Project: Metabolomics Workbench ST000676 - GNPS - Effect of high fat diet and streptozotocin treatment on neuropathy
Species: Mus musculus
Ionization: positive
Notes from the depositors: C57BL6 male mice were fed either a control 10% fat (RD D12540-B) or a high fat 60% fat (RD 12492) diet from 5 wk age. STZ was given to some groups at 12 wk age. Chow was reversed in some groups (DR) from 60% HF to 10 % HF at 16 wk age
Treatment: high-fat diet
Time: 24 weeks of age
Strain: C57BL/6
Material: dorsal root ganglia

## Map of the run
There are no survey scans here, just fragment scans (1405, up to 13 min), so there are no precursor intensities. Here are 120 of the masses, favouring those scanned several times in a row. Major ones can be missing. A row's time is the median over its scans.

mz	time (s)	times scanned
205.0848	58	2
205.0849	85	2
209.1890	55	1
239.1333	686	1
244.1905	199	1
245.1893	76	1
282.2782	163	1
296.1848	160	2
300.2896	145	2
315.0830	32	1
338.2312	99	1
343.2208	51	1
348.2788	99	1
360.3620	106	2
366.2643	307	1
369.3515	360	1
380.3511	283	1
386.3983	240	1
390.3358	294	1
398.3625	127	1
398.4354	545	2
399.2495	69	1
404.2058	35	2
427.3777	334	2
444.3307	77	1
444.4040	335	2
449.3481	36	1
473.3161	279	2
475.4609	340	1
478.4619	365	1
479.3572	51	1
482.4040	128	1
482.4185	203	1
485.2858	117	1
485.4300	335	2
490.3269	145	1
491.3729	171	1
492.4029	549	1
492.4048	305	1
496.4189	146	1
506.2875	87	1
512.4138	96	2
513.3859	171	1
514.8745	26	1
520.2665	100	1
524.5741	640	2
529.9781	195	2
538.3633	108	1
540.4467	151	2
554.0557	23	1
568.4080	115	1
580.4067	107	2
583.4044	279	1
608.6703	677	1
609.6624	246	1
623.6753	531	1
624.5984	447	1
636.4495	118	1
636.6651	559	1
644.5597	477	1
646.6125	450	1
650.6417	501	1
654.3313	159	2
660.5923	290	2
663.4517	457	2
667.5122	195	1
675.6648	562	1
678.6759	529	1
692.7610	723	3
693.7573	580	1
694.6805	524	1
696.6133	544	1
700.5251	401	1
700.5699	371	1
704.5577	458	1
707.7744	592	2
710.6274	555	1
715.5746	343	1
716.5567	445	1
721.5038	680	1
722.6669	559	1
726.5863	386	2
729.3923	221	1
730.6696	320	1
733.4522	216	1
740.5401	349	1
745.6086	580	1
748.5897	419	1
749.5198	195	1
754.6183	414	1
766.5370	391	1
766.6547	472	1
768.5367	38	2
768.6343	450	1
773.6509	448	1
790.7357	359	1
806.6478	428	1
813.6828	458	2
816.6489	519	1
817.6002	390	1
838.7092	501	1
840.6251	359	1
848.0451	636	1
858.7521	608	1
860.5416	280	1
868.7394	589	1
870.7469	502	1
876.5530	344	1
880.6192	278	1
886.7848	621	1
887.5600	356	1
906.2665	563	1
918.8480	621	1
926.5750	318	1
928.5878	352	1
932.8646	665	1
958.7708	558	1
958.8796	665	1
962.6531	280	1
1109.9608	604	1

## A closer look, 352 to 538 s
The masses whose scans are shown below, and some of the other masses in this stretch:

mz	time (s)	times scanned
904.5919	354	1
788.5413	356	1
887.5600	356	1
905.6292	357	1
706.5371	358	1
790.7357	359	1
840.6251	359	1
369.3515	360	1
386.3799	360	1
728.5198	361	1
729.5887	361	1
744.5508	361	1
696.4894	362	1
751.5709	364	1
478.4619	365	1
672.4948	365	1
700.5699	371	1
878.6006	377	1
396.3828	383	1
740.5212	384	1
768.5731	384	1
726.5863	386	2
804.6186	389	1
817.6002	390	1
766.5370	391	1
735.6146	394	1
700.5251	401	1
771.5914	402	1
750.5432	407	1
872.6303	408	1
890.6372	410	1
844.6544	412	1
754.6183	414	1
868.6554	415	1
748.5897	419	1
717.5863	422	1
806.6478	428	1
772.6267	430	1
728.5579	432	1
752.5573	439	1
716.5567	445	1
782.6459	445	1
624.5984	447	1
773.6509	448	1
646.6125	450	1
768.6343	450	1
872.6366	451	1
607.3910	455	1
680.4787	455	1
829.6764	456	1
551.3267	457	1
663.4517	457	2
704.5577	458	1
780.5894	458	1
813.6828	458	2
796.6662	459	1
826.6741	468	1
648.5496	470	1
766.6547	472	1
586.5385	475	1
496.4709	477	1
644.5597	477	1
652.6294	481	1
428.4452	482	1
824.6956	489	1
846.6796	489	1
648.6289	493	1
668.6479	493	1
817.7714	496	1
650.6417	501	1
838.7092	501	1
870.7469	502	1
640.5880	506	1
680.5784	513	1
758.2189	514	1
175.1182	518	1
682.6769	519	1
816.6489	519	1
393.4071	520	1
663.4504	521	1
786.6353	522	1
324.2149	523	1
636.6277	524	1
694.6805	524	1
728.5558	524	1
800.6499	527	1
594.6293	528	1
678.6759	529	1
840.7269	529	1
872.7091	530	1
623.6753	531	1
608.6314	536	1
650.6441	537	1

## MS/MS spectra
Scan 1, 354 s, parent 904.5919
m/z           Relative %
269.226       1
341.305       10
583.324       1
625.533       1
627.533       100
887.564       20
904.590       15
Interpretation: [M+NH4]+ of PI 38:4, C47H83O13P (rule-based lipid annotation).
Annotated peaks:
- 904.590 precursor
- 887.564 C47H84O13P+ loss of NH3
- 627.533 C41H71O4+
- 341.305 C21H41O3+

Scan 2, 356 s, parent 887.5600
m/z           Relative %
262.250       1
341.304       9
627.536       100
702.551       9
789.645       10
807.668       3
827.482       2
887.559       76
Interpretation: Comes out with scan 1, and the two masses fit one molecule, C47H83O13P, as [M+NH4]+ there and [M+H]+ here. That would make the ion C47H84O13P+.
Annotated peaks:
- 887.559 precursor
- 627.536 C41H71O4+
- 341.304 C21H41O3+

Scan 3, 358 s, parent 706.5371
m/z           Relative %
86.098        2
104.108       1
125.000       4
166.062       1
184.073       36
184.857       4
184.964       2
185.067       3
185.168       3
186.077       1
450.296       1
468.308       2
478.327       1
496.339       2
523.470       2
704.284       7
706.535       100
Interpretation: Fragments are those of a phosphatidylcholine. Mass fits PC 30:0, C38H76NO8P, as [M+H]+.
Annotated peaks:
- 706.535 precursor
- 523.470 C33H63O4+
- 496.339 C24H51NO7P+
- 468.308 C22H47NO7P+
- 184.073 C5H15NO4P+
- 125.000 C2H6O4P+

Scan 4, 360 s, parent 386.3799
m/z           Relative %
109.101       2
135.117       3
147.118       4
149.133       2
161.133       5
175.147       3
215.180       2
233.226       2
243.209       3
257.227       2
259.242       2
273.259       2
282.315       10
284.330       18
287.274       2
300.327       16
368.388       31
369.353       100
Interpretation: Likely formula C27H47N ([M+H]+, ion C27H48N+). (p = 0.78). Likely class: Steroids and steroid derivatives.
Annotated peaks:
- 369.353 C27H45+ loss of NH3
- 284.330 C19H42N+
- 282.315 C19H40N+
- 161.133 C12H17+
- 147.118 C11H15+
Ranked candidates for C27H47N [M+H]+:
- CC(C)CCCC(C)C1CCC2C3CC=C4CC(N)CCC4(C)C3CCC12C 0.48
- something else 0.52

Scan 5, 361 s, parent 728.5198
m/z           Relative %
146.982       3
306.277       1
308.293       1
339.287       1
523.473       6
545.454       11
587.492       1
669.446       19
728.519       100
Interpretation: Appears at about the same time as scan 3, and together they fit one molecule, C38H76NO8P, as [M+H]+ there and [M+Na]+ here. That would make the ion C38H76NNaO8P+.
Annotated peaks:
- 728.519 precursor
- 669.446 C35H67NaO8P+ loss of C3H9N
- 523.473 C33H63O4+
- 146.982 C2H5NaO4P+

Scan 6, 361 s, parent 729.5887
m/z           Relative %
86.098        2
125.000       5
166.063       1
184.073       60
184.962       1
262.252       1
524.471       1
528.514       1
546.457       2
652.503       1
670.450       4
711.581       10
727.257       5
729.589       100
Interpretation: Fragments are those of a sphingomyelin. Mass fits SM 36:2;O2, C41H81N2O6P, as [M+H]+.
Annotated peaks:
- 729.589 precursor
- 711.581 C41H80N2O5P+ loss of H2O
- 184.073 C5H15NO4P+
- 125.000 C2H6O4P+

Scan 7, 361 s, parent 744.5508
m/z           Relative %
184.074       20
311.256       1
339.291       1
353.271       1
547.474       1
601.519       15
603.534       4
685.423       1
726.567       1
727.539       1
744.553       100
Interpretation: Best ion formula, uncertain: C41H79NO8P+. (p = 0.77). Likely class: Glycerophospholipids.
Annotated peaks:
- 744.553 precursor
- 603.534 C39H71O4+
- 601.519 C39H69O4+
- 184.074 C5H15NO4P+

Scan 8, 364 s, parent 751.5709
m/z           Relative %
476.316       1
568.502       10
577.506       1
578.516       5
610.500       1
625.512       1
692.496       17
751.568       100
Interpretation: Appears at about the same time as scan 6, and the two masses fit one molecule, C41H81N2O6P, as [M+H]+ there and [M+Na]+ here. Probably SM 36:2;O2, C41H81N2O6P, as [M+Na]+. (p = 0.88).
Annotated peaks:
- 751.568 precursor
- 692.496 C38H72NNaO6P+ loss of C3H9N

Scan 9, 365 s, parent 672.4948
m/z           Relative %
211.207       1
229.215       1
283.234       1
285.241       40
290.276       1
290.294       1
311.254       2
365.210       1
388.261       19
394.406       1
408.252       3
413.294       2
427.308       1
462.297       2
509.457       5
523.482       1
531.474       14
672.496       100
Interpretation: A weak lead: PE O-32:3, C37H70NO7P, [M+H]+. (p = 0.66).
Annotated peaks:
- 672.496 precursor
- 531.474 C35H63O3+
- 509.457 C32H61O4+
- 408.252 C19H39NO6P+
- 388.261 C20H39NO4P+
- 285.241 C17H33O3+

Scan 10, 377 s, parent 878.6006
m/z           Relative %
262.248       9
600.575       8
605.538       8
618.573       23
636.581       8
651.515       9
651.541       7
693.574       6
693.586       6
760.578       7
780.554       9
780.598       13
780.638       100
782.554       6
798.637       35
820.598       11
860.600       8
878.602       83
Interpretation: A weak lead: SHexCer 40:2;O3, C46H87NO12S, [M+H]+. (p = 0.66).
Annotated peaks:
- 878.602 precursor
- 820.598 C44H86NO10S+ loss of C2H2O2
- 780.638 C46H86NO8+ loss of H2O4S
- 760.578 C42H82NO8S+
- 600.575 C37H78NO2S+

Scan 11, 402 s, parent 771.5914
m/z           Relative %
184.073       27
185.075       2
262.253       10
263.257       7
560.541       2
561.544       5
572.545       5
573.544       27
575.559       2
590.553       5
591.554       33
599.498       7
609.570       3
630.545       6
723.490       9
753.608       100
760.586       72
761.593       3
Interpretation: Best ion formula, uncertain: C44H84O8P+. This ion alone may not settle the call.

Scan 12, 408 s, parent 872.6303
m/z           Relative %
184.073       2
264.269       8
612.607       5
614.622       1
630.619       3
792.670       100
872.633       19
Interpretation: Best ion formula, uncertain: C48H90NO10S+. (p = 0.62).
Annotated peaks:
- 872.633 precursor
- 792.670 C48H90NO7+ loss of SO3
- 264.269 C18H34N+

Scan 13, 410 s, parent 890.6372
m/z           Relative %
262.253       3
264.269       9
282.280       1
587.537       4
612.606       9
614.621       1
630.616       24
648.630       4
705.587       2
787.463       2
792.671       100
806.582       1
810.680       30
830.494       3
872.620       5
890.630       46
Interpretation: A weak lead: SHexCer 42:2;O2, C48H91NO11S, [M+H]+. (p = 0.64).
Annotated peaks:
- 890.630 precursor
- 810.680 C48H92NO8+ loss of SO3
- 792.671 C48H90NO7+ loss of H2O4S
- 648.630 C42H82NO3+
- 630.616 C42H80NO2+
- 612.606 C42H78NO+
- 264.269 C18H34N+

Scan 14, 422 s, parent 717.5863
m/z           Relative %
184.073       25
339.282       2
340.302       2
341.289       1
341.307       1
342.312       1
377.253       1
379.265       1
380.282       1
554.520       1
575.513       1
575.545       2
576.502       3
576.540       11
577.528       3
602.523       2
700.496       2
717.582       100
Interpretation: Level 3: SM 35:1;O2 | C40H81N2O6P | [M+H]+. Sum composition; the individual chains are not resolved.
Annotated peaks:
- 717.582 precursor
- 575.513 C34H72O4P+
- 379.265 C26H35O2+
- 184.073 C5H15NO4P+

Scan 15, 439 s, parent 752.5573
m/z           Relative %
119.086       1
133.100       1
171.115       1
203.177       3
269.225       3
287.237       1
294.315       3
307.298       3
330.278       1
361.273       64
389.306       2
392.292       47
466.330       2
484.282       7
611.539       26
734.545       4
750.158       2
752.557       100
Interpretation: [M+H]+ of PE O-38:5, C43H78NO7P. (p = 0.99).
Annotated peaks:
- 752.557 precursor
- 734.545 C43H77NO6P+ loss of H2O
- 611.539 C41H71O3+
- 484.282 C25H43NO6P+
- 361.273 C23H37O3+
- 307.298 C21H39O+
- 294.315 C20H40N+
- 269.225 C20H29+

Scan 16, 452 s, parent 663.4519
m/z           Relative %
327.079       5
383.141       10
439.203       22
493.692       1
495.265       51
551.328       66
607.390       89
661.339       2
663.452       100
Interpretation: C42H63O4P, seen as [M+H]+. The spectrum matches Tris(2,4-di-tert-butylphenyl)phosphate, CC(C)(C)c1ccc(OP(=O)(Oc2ccc(C(C)(C)C)cc2C(C)(C)C)Oc2ccc(C(C)(C)C)cc2C(C)(C)C)c(C(C)(C)C)c1 (MSI level 2). Belongs to Organic acids and derivatives / Organic phosphoric acids and derivatives.
Annotated peaks:
- 663.452 precursor
- 607.390 C38H56O4P+ loss of C4H8
- 551.328 C34H48O4P+
- 495.265 C30H40O4P+
- 439.203 C26H32O4P+
- 383.141 C22H24O4P+

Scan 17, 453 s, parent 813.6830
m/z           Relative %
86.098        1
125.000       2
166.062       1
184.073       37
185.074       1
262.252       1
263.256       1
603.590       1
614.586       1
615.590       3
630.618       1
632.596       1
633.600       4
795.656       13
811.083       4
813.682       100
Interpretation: Level 3: SM 42:2;O2 | C47H93N2O6P | [M+H]+.
Annotated peaks:
- 813.682 precursor
- 633.600 C45H77O+
- 184.073 C5H15NO4P+
- 125.000 C2H6O4P+

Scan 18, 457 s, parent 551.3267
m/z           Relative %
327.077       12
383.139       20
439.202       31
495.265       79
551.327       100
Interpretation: Likely formula C34H47O4P ([M+H]+, ion C34H48O4P+). (p = 0.75).
Annotated peaks:
- 551.327 precursor
- 495.265 C30H40O4P+ loss of C4H8
- 439.202 C26H32O4P+
- 383.139 C22H24O4P+
- 327.077 C18H16O4P+
Ranked candidates for C34H47O4P [M+H]+:
- bis(2,4-ditert-butylphenyl) phenyl phosphate, CC(C)(C)c1ccc(OP(=O)(Oc2ccccc2)Oc2ccc(C(C)(C)C)cc2C(C)(C)C)c(C(C)(C)C)c1 0.28
- CC(C)(C)c1ccc(OP(=O)(Oc2ccc(C(C)(C)C)cc2)Oc2ccc(C(C)(C)C)cc2C(C)(C)C)cc1 (in silico) 0.03
- something else 0.69

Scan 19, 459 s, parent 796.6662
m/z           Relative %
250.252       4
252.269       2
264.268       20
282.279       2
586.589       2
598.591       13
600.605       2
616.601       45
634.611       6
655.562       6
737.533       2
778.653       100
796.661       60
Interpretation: Likely formula C47H89NO8 ([M+H]+, ion C47H90NO8+). (p = 1.00).
Annotated peaks:
- 796.661 precursor
- 778.653 C47H88NO7+ loss of H2O
- 634.611 C41H80NO3+
- 616.601 C41H78NO2+
- 598.591 C41H76NO+
- 264.268 C18H34N+

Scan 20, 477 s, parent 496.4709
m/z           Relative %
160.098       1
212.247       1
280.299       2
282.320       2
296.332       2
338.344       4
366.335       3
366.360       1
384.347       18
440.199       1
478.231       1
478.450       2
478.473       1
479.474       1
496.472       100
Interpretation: Ranked ion formulas (unconfirmed): C31H62NO3+ 0.62. If C31H62NO3+: assigned ions: 384.347 C23H46NO3+, 366.335 C23H44NO2+, 296.332 C20H42N+, 280.299 C19H38N+.

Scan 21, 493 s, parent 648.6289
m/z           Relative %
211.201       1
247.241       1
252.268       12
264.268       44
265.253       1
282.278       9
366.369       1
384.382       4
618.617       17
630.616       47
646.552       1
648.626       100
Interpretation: Level 3: Cer 18:1;O2/24:1 | C42H81NO3 | [M+H]+.
Annotated peaks:
- 648.626 precursor
- 630.616 C42H80NO2+ loss of H2O
- 618.617 C41H80NO2+ loss of CH2O
- 384.382 C24H50NO2+
- 282.278 C18H36NO+
- 264.268 C18H34N+
- 252.268 C17H34N+

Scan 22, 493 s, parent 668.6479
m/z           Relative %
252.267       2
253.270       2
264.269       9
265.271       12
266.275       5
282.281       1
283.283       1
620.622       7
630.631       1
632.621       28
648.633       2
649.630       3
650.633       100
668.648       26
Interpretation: Best ion formula, uncertain: C42H84NO4+. The selected precursor is its M+2 isotope peak.

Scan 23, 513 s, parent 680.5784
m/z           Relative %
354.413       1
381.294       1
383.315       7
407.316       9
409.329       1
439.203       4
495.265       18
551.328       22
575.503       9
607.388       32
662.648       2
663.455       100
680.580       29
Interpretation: Best ion formula, uncertain: C41H78NO6+. A better scan would help confirm this. Much of the strong signal is not assigned to this ion.

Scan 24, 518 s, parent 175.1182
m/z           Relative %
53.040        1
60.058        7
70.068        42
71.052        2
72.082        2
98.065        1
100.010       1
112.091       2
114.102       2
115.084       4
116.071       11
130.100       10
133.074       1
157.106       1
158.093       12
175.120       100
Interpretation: Arginine, C6H14N4O2, [M+H]+, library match (level 2). SMILES N=C(N)NCCCC(N)C(=O)O.
Annotated peaks:
- 175.120 precursor
- 158.093 C6H12N3O2+ loss of NH3
- 116.071 C5H10NO2+ from *CCCC(N)C(=O)O
- 114.102 C5H12N3+ loss of CH3NO2

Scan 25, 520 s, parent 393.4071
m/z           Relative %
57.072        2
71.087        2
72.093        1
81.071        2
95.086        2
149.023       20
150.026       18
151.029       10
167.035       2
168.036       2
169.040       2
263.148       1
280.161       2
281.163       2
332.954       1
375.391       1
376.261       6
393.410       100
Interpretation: By mass alone: 95.086 C7H11+, 81.071 C6H9+.

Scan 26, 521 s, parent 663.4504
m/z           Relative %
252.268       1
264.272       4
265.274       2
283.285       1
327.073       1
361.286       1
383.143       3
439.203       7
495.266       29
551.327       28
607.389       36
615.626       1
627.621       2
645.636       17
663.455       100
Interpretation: Tentative: Tris(2,4-di-tert-butylphenyl)phosphate (C42H63O4P, [M+H]+), CC(C)(C)c1ccc(OP(=O)(Oc2ccc(C(C)(C)C)cc2C(C)(C)C)Oc2ccc(C(C)(C)C)cc2C(C)(C)C)c(C(C)(C)C)c1, or a close isomer. Class: Organic acids and derivatives / Organic phosphoric acids and derivatives.
Annotated peaks:
- 663.455 precursor
- 607.389 C38H56O4P+ loss of C4H8
- 551.327 C34H48O4P+
- 495.266 C30H40O4P+
- 439.203 C26H32O4P+

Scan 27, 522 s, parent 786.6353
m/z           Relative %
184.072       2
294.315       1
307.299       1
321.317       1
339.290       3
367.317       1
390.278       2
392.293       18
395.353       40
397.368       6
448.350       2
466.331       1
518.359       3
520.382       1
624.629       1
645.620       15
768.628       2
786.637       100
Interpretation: Likely formula C45H88NO7P ([M+H]+, ion C45H89NO7P+). (p = 1.00). Likely class: Glycerophospholipids.
Annotated peaks:
- 786.637 precursor
- 768.628 C45H87NO6P+ loss of H2O
- 645.620 C43H81O3+
- 518.359 C27H53NO6P+
- 397.368 C25H49O3+
- 395.353 C25H47O3+
- 339.290 C21H39O3+
- 184.072 C5H15NO4P+

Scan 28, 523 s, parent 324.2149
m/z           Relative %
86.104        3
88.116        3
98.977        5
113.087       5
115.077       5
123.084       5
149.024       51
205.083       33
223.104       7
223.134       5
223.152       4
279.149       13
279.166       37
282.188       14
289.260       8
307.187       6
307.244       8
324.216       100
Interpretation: Best ion formula, uncertain: C18H30NO4+. A better scan would help confirm this.

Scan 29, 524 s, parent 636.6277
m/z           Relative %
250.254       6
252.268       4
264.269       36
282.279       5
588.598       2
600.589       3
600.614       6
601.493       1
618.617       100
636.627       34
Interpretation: Lipid: Cer 18:1;O2/23:0 (C41H81NO3, [M+H]+).
Annotated peaks:
- 636.627 precursor
- 618.617 C41H80NO2+ loss of H2O
- 282.279 C18H36NO+
- 264.269 C18H34N+
- 250.254 C17H32N+

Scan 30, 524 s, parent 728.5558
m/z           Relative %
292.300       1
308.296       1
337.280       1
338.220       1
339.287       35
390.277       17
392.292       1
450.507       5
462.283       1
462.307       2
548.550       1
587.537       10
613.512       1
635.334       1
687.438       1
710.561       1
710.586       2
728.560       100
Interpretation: Likely formula C41H78NO7P ([M+H]+, ion C41H79NO7P+). (p = 0.97). Likely class: Glycerophospholipids.
Annotated peaks:
- 728.560 precursor
- 587.537 C39H71O3+
- 339.287 C21H39O3+
- 292.300 C20H38N+

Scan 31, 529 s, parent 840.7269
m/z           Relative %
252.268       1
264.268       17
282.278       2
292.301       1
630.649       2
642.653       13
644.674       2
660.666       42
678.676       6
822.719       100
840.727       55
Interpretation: Likely formula C50H97NO8 ([M+H]+, ion C50H98NO8+). (p = 0.99). Likely class: Sphingolipids.
Annotated peaks:
- 840.727 precursor
- 822.719 C50H96NO7+ loss of H2O
- 678.676 C44H88NO3+
- 660.666 C44H86NO2+
- 642.653 C44H84NO+
- 264.268 C18H34N+

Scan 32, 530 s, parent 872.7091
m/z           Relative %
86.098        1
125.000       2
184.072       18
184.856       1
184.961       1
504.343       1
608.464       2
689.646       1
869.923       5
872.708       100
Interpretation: Level 3: PC 42:1 | C50H98NO8P | [M+H]+.
Annotated peaks:
- 872.708 precursor
- 608.464 C32H67NO7P+
- 184.072 C5H15NO4P+
- 125.000 C2H6O4P+

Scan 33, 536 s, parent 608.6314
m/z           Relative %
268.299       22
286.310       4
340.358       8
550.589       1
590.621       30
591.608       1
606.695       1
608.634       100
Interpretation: Likely formula C40H81NO2 ([M+H]+, ion C40H82NO2+). (p = 1.00). Likely class: Fatty Acyls.
Annotated peaks:
- 608.634 precursor
- 590.621 C40H80NO+ loss of H2O
- 340.358 C22H46NO+
- 286.310 C18H40NO+
- 268.299 C18H38N+

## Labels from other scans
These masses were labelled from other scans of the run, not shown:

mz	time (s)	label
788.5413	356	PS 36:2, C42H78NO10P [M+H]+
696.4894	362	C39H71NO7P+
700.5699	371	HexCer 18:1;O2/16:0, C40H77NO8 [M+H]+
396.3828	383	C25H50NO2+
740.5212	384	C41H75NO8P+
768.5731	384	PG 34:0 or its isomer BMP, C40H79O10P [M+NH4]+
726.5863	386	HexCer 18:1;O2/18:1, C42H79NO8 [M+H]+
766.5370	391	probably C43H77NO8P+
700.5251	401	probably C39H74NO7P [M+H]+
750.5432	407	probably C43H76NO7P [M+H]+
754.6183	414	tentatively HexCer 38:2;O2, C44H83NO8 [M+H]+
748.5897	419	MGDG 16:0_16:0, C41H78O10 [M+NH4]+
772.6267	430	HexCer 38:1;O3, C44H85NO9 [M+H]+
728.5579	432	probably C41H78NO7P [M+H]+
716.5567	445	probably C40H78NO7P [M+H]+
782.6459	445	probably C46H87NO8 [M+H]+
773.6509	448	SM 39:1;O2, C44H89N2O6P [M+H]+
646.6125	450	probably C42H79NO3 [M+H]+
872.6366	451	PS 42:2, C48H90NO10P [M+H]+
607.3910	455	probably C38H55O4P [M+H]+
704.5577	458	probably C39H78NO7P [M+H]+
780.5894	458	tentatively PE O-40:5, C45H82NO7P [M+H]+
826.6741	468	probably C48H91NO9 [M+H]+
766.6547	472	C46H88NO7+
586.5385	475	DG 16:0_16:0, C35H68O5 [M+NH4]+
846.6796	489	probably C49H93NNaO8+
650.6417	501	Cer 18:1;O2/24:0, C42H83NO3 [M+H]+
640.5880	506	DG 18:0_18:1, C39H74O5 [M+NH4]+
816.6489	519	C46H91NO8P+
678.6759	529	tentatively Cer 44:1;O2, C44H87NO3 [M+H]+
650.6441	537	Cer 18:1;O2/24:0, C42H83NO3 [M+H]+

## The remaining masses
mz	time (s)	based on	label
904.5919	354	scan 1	PI 38:4, C47H83O13P [M+NH4]+
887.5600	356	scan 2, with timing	probably [M+H]+ of the molecule that gives 904.5919 (PI 38:4)
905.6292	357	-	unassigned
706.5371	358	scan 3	PC 30:0, C38H76NO8P [M+H]+
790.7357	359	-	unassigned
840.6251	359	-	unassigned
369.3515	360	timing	probably [M+H-NH3]+ of the molecule that gives 386.3799 (C27H47N)
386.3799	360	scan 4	probably C27H47N [M+H]+
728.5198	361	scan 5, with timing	probably [M+Na]+ of the molecule that gives 706.5371 (PC 30:0)
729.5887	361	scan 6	SM 36:2;O2, C41H81N2O6P [M+H]+
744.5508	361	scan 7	tentatively C41H79NO8P+
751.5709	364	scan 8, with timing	probably [M+Na]+ of the molecule that gives 729.5887 (SM 36:2;O2)
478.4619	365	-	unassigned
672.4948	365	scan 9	tentatively PE O-32:3, C37H70NO7P [M+H]+
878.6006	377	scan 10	tentatively SHexCer 40:2;O3, C46H87NO12S [M+H]+
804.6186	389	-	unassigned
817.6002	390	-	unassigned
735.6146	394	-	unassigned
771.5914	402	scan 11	tentatively C44H84O8P+
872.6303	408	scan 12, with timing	probably [M+H-H2O]+ of the molecule that gives 890.6372 (tentatively SHexCer 42:2;O2)
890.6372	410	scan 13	tentatively SHexCer 42:2;O2, C48H91NO11S [M+H]+
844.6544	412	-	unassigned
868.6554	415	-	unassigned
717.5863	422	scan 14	SM 35:1;O2, C40H81N2O6P [M+H]+
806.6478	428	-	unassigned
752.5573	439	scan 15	PE O-38:5, C43H78NO7P [M+H]+
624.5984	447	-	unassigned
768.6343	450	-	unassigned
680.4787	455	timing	probably [M+NH4]+ of the molecule that gives 663.4517 (putatively Tris(2,4-di-tert-butylphenyl)phosphate), usually a lab contaminant
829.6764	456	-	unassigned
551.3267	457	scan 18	probably C34H47O4P [M+H]+
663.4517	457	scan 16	putatively Tris(2,4-di-tert-butylphenyl)phosphate, C42H63O4P [M+H]+, usually a lab contaminant
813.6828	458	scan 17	SM 42:2;O2, C47H93N2O6P [M+H]+
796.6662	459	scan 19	probably C47H89NO8 [M+H]+
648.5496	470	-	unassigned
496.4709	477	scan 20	unassigned
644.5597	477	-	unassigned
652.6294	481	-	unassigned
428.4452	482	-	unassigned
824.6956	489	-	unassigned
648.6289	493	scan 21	Cer 18:1;O2/24:1, C42H81NO3 [M+H]+
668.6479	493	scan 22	perhaps an isotope peak of C42H84NO4+
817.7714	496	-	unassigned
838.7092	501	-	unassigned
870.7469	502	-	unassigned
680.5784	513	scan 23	tentatively C41H78NO6+ (the spectrum may be mixed)
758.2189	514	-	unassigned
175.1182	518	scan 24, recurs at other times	putatively Arginine, C6H14N4O2 [M+H]+ (perhaps background, or a peak's tail)
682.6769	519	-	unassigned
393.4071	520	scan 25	unassigned
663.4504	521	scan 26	tentatively Tris(2,4-di-tert-butylphenyl)phosphate or an isomer, C42H63O4P [M+H]+, usually a lab contaminant
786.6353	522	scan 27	probably C45H88NO7P [M+H]+
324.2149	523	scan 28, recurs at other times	tentatively C18H30NO4+ (perhaps background, or a peak's tail)
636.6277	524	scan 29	Cer 18:1;O2/23:0, C41H81NO3 [M+H]+
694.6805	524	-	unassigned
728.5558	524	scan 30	probably C41H78NO7P [M+H]+
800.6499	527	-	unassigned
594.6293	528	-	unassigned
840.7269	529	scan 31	probably C50H97NO8 [M+H]+
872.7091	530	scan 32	PC 42:1, C50H98NO8P [M+H]+
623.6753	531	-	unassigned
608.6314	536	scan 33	probably C40H81NO2 [M+H]+

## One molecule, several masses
- At 354 s, 2 masses probably come from one molecule, PI 38:4 (C47H83O13P): 904.5919 [M+NH4]+ and 887.5600 [M+H]+.
- At 358 s, 2 masses probably come from one molecule, PC 30:0 (C38H76NO8P): 706.5371 [M+H]+ and 728.5198 [M+Na]+.
- At 360 s, 2 masses probably come from one molecule, C27H47N: 386.3799 [M+H]+ and 369.3515 [M+H-NH3]+.
- At 361 s, 2 masses probably come from one molecule, SM 36:2;O2 (C41H81N2O6P): 729.5887 [M+H]+ and 751.5709 [M+Na]+.
- At 410 s, 2 masses probably come from one molecule, tentatively SHexCer 42:2;O2 (C48H91NO11S): 890.6372 [M+H]+ and 872.6303 [M+H-H2O]+.
- At 457 s, 2 masses probably come from one molecule, putatively Tris(2,4-di-tert-butylphenyl)phosphate (C42H63O4P), usually a lab contaminant: 663.4517 [M+H]+ and 680.4787 [M+NH4]+.